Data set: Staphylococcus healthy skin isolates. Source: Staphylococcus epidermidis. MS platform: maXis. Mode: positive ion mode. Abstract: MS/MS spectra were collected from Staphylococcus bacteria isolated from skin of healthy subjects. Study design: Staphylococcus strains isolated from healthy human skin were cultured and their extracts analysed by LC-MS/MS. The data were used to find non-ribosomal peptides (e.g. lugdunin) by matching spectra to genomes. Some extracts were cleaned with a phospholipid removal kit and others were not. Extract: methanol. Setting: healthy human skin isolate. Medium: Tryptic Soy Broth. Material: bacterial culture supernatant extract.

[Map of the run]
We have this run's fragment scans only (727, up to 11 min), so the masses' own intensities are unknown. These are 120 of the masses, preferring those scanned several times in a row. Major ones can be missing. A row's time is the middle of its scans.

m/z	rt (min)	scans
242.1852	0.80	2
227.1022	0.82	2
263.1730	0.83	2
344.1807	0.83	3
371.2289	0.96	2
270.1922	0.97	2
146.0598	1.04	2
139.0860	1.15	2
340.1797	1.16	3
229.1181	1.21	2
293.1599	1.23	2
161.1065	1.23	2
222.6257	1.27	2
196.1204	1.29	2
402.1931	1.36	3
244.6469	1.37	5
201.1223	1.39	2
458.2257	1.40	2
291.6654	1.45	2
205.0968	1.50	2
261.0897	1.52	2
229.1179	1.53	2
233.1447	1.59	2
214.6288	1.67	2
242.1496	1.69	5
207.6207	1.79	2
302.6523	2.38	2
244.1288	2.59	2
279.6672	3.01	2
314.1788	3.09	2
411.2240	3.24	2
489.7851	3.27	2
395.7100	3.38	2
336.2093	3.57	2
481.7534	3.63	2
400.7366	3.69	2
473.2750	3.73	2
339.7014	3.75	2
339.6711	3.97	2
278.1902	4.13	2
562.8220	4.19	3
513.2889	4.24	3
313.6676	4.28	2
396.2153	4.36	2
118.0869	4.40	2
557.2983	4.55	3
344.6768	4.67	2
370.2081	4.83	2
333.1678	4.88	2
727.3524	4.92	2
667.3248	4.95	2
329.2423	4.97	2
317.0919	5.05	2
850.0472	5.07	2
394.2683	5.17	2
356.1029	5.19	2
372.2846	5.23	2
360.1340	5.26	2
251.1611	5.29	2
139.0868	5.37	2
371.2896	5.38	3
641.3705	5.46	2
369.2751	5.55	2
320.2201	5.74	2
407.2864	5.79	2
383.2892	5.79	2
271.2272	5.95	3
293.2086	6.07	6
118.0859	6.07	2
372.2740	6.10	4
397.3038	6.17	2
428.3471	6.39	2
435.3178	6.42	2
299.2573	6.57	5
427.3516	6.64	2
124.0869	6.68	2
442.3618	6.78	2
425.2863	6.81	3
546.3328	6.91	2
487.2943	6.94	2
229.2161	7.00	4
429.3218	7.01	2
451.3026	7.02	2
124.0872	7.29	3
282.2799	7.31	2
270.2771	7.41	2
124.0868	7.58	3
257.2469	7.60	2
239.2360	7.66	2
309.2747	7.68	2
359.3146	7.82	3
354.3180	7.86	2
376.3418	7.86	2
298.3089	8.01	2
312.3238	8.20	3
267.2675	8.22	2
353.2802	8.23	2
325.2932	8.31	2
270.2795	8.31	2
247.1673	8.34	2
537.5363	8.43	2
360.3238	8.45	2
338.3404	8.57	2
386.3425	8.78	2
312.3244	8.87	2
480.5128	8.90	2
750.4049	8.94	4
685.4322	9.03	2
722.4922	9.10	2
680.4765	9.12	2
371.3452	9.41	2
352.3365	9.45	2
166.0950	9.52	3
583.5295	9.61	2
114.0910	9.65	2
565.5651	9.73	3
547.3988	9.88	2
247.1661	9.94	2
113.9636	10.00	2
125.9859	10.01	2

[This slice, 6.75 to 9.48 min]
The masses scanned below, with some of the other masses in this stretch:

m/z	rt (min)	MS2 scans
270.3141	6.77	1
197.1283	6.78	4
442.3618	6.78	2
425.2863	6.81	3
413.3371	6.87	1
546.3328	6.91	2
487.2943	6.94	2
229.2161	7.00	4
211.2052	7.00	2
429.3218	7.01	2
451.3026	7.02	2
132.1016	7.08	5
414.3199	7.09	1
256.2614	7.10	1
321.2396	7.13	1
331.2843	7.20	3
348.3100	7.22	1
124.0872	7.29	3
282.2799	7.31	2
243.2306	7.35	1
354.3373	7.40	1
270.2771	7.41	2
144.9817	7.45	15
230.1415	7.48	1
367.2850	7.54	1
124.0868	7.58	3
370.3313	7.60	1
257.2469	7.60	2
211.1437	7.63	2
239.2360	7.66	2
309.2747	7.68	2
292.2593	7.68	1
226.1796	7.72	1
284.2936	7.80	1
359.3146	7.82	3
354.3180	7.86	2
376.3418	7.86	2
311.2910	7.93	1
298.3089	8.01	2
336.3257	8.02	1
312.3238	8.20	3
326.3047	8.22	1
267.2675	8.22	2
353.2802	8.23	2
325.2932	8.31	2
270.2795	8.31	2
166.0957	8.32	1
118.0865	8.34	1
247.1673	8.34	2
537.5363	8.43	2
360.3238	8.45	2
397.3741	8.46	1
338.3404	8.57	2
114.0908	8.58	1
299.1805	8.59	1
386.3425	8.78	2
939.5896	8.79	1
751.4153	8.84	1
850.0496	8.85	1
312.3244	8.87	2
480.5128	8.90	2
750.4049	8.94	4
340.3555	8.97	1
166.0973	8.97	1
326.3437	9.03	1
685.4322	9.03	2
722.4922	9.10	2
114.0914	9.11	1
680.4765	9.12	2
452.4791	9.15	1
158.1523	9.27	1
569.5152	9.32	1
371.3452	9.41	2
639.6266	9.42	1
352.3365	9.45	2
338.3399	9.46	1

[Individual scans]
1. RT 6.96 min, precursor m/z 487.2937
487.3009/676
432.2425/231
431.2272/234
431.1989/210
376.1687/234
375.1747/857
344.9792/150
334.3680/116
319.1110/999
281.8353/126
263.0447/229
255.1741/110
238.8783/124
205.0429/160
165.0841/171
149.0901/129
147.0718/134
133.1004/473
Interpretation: [M+H]+ of C29H43O4P; best candidate, uncertain: CC(C)(C)c1cc2c(c(C(C)(C)C)c1)OP(=O)(O)Oc1c(cc(C(C)(C)C)cc1C(C)(C)C)C2. This scan alone may not settle the call. Confidence 0.51.
Fragment ions:
- 487.3009 C29H44O4P+ precursor
- 375.1747 C21H28O4P+
- 319.1110 C17H20O4P+
- 263.0447 C13H12O4P+
- 133.1004 C10H13+
Possible structures for C29H43O4P [M+H]+ (probability):
- CC(C)(C)c1cc2c(c(C(C)(C)C)c1)OP(=O)(O)Oc1c(cc(C(C)(C)C)cc1C(C)(C)C)C2 (0.51)
- COP1(=O)Oc2c(cc(C(C)(C)C)cc2C(C)(C)C)-c2cc(C(C)(C)C)cc(C(C)(C)C)c2O1 (0.03)
- CC(C)(C)c1cc(C(C)(C)C)c2cc1Cc1cc(c(C(C)(C)C)cc1C(C)(C)C)OP(=O)(O)O2 (0.03)
- not listed (0.43)

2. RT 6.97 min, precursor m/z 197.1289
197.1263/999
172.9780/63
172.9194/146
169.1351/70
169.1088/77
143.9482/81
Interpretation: Tentative composition C10H17N2O2+. This scan alone may not settle the call.

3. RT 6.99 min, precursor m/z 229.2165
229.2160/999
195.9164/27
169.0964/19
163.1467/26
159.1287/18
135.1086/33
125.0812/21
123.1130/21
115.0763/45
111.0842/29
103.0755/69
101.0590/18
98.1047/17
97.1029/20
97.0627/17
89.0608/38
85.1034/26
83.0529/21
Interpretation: Ion C14H29O2+, likely [M+H]+ of C14H28O2; structure open.

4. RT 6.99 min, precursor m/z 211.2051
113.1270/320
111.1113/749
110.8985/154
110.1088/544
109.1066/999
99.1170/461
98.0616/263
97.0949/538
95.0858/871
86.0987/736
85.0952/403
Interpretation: Tentative composition C14H27O+. This scan alone may not settle the call.

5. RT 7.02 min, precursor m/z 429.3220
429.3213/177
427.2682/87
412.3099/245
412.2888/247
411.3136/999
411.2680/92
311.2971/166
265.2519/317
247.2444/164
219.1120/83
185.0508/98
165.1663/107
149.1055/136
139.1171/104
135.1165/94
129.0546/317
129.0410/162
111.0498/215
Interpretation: Tentative composition C24H45O6+. This scan alone may not settle the call. Confidence 0.77.
Fragment ions:
- 429.3213 C24H45O6+ precursor
- 411.3136 C24H43O5+ loss of H2O
- 311.2971 C20H39O2+
- 265.2519 C18H33O+
- 247.2444 C18H31+
- 135.1165 C10H15+
- 129.0546 C6H9O3+

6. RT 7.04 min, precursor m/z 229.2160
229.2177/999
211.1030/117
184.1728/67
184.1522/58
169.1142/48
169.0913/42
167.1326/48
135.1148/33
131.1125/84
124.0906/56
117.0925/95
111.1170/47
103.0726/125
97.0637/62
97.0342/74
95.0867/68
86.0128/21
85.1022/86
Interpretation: Tentative composition C14H29O2+.

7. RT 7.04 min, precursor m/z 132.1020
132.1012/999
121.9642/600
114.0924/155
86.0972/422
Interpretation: Ion C6H14NO2+, likely [M+H]+ of C6H13NO2; structure open.

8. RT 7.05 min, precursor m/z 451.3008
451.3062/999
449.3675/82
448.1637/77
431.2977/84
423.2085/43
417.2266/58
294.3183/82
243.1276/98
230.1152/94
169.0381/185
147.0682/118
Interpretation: Tentative composition C24H44NaO6+. This ion alone may not settle the call.

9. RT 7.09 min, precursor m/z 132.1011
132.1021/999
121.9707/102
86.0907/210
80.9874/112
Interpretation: Tentative composition C6H14NO2+.

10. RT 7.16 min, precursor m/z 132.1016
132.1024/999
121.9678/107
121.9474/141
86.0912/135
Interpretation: Ion formula C6H14NO2+; adduct and structure open.

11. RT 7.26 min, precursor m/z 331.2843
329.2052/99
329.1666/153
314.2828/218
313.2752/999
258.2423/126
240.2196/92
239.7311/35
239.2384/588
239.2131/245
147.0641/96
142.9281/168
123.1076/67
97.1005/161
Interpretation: Tentatively the lipid MG 16:0 (C19H38O4, [M+H]+). Confidence 0.51.
Fragment ions:
- 313.2752 C19H37O3+ loss of H2O
- 239.2384 C16H31O+ loss of C3H8O3
- 147.0641 C6H11O4+
- 97.1005 C7H13+

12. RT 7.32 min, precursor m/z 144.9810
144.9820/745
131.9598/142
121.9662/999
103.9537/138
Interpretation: Reads as inorganic or metal-containing ion. Confidence 0.80.

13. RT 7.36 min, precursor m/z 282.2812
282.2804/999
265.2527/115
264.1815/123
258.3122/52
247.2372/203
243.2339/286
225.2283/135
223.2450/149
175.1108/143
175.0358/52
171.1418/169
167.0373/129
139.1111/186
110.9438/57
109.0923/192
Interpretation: Tentative composition C18H36NO+. This scan alone may not settle the call.

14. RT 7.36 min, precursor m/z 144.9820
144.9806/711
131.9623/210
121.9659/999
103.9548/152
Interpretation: Probably not a sample metabolite as such: iron adduct ion, FeC3H7NO2+. Confidence 0.95.

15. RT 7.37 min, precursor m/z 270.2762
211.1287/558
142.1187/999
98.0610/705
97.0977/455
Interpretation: Tentative composition C17H36NO+. This scan alone may not settle the call.

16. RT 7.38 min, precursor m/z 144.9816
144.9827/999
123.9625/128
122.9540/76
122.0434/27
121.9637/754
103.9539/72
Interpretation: Tentative composition C2H7ClO3P+.

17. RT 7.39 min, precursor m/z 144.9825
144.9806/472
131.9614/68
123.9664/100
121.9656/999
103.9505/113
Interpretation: Tentative composition C5H2N2NaS+. This scan alone may not settle the call. Much of the strong signal is not assigned to this ion.

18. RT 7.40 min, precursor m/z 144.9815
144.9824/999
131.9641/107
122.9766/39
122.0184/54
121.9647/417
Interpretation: Ion formula C5H2N2NaS+; adduct and structure open. This scan alone may not settle the call.

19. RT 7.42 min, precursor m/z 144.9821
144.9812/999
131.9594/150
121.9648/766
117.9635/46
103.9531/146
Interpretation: Reads as inorganic or metal-containing ion. Confidence 0.80.

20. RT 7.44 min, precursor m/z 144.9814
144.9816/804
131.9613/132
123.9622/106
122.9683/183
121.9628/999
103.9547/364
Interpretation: Reads as inorganic or metal-containing ion. Confidence 0.80.

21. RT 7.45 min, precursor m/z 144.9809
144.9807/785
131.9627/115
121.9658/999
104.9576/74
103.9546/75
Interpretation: Reads as inorganic or metal-containing ion. Confidence 0.80.

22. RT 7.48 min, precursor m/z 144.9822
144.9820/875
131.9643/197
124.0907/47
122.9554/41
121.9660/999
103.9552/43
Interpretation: Tentative composition C5H2N2NaS+. This scan alone may not settle the call. Much of the strong signal is not assigned to this ion.

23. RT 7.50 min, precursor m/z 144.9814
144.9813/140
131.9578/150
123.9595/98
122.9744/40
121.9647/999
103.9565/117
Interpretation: Reads as inorganic or metal-containing ion. Confidence 0.80.

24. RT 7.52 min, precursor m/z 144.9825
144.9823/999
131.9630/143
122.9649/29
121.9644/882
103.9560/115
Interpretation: Tentative composition C5H2N2NaS+. This scan alone may not settle the call. Much of the strong signal is not assigned to this ion.

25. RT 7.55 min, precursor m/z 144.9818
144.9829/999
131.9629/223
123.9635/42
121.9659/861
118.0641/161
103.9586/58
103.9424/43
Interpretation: Tentative composition C5H2N2NaS+. This scan alone may not settle the call. Much of the strong signal is not assigned to this ion.

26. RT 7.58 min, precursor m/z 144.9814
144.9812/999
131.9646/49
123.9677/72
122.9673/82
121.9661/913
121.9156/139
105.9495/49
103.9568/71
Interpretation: Reads as inorganic or metal-containing ion. Confidence 0.80.

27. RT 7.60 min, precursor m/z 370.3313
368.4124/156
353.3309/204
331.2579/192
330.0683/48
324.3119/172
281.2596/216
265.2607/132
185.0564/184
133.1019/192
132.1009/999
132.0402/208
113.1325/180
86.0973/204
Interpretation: Ion formula C22H44NO3+; adduct and structure open. Confidence 0.96.
Fragment ions:
- 132.1009 C6H14NO2+
- 113.1325 C8H17+
- 86.0973 C5H12N+

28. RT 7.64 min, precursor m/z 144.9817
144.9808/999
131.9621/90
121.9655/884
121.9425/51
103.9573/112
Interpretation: Reads as inorganic or metal-containing ion. Confidence 0.80.

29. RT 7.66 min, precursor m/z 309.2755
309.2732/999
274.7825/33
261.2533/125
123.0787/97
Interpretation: [M+Na]+ of C18H38O2; best candidate, uncertain: hexanal dihexyl acetal, CCCCCCOC(CCCCC)OCCCCCC. Confidence 0.51.
Possible structures for C18H38O2 [M+Na]+ (probability):
- hexanal dihexyl acetal, CCCCCCOC(CCCCC)OCCCCCC (0.51)
- not listed (0.49)

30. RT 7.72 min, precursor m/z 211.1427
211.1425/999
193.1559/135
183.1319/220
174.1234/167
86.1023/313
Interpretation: Ion formula C11H19N2O2+; adduct and structure open. This scan alone may not settle the call.

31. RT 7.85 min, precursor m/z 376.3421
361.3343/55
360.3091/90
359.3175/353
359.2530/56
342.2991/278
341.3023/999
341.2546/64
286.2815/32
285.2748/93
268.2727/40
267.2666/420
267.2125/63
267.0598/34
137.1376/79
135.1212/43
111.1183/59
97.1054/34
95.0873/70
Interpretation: Ion formula C21H46NO4+; adduct and structure open. Confidence 1.00.
Fragment ions:
- 360.3091 C20H42NO4+ loss of CH4
- 359.3175 C21H43O4+ loss of NH3
- 342.2991 C20H40NO3+
- 341.3023 C21H41O3+ loss of H2O + NH3
- 267.2666 C18H35O+
- 111.1183 C8H15+
- 95.0873 C7H11+

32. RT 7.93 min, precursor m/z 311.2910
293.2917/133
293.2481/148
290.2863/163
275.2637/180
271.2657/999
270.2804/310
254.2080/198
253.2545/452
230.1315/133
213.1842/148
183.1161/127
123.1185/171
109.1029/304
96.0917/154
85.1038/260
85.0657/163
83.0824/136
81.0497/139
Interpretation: Low-mass fragments fit 109.1029 C8H13+.

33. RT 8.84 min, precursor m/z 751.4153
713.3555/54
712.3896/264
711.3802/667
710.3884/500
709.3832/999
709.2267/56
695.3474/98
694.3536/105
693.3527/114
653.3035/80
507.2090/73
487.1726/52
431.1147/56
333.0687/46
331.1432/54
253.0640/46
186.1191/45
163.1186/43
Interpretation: Unknown.

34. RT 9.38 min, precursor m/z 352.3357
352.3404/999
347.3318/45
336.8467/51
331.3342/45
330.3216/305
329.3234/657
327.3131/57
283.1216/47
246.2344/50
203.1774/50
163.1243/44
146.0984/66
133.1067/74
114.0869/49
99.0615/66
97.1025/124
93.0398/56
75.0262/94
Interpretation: Low-mass fragments fit 97.1025 C7H13+.

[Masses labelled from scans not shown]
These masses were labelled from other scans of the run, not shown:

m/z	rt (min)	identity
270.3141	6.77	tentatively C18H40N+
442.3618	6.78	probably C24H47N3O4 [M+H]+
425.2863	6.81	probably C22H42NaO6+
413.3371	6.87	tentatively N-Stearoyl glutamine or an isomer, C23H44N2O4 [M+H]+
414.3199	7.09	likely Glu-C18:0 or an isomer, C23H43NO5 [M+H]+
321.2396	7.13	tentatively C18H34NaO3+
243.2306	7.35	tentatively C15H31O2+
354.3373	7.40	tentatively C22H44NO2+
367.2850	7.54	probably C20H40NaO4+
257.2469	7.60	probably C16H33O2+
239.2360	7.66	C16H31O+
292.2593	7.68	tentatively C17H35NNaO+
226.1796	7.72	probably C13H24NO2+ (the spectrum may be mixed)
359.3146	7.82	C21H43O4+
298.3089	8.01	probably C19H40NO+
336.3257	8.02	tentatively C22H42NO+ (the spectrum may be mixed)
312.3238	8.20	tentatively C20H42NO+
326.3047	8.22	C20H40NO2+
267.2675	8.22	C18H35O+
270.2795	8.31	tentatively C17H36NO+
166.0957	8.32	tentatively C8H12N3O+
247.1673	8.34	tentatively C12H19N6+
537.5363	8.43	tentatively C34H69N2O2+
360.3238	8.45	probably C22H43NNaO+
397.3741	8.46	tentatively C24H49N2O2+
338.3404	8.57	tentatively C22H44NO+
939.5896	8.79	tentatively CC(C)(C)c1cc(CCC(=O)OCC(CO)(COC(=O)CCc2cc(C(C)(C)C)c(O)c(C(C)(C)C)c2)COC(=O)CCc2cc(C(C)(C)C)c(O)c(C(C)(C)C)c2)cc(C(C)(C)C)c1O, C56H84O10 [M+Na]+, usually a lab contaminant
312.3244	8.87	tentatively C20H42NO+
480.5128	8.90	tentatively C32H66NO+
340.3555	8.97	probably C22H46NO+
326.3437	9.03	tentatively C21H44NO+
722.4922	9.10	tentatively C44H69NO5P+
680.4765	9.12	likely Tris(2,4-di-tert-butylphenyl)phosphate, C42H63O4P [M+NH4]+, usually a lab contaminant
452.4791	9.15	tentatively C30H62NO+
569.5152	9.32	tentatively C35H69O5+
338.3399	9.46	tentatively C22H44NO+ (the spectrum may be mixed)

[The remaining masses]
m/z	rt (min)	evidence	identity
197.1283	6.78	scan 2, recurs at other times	tentatively C10H17N2O2+ (perhaps background, or a peak's tail)
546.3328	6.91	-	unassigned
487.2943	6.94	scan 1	tentatively CC(C)(C)c1cc2c(c(C(C)(C)C)c1)OP(=O)(O)Oc1c(cc(C(C)(C)C)cc1C(C)(C)C)C2, C29H43O4P [M+H]+, usually a lab contaminant
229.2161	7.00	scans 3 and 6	probably C14H28O2 [M+H]+
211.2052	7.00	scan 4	tentatively C14H27O+
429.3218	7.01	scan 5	tentatively C24H45O6+
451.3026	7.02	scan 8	tentatively C24H44NaO6+
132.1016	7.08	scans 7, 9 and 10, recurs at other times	probably C6H13NO2 [M+H]+ (perhaps background, or a peak's tail)
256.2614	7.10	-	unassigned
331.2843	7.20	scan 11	tentatively MG 16:0, C19H38O4 [M+H]+
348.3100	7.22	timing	probably [M+NH4]+ of the molecule that gives 331.2843 (tentatively MG 16:0)
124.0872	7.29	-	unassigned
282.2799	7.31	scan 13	tentatively C18H36NO+
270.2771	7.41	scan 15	tentatively C17H36NO+
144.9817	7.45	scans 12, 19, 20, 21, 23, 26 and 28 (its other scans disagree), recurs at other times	probably an inorganic or metal-containing ion (perhaps background, or a peak's tail)
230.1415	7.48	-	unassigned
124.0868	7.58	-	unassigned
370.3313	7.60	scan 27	C22H44NO3+
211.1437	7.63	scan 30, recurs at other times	probably C11H19N2O2+ (perhaps background, or a peak's tail)
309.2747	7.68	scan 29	tentatively hexanal dihexyl acetal, C18H38O2 [M+Na]+
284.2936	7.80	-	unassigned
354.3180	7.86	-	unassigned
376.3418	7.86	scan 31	C21H46NO4+
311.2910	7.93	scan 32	unassigned
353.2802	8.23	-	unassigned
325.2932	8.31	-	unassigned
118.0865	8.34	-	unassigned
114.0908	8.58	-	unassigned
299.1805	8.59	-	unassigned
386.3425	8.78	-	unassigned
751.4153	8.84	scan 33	unassigned
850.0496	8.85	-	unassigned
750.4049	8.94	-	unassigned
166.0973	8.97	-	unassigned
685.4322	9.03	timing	probably [M+Na]+ of the molecule that gives 680.4765 (likely Tris(2,4-di-tert-butylphenyl)phosphate), usually a lab contaminant
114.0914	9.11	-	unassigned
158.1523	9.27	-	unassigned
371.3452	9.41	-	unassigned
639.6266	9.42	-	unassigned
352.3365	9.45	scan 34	unassigned

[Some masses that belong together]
- At 7.20 min, 2 masses probably come from one molecule, tentatively MG 16:0 (C19H38O4): 331.2843 [M+H]+ and 348.3100 [M+NH4]+.
- At 9.12 min, 2 masses probably come from one molecule, likely Tris(2,4-di-tert-butylphenyl)phosphate (C42H63O4P), usually a lab contaminant: 680.4765 [M+NH4]+ and 685.4322 [M+Na]+.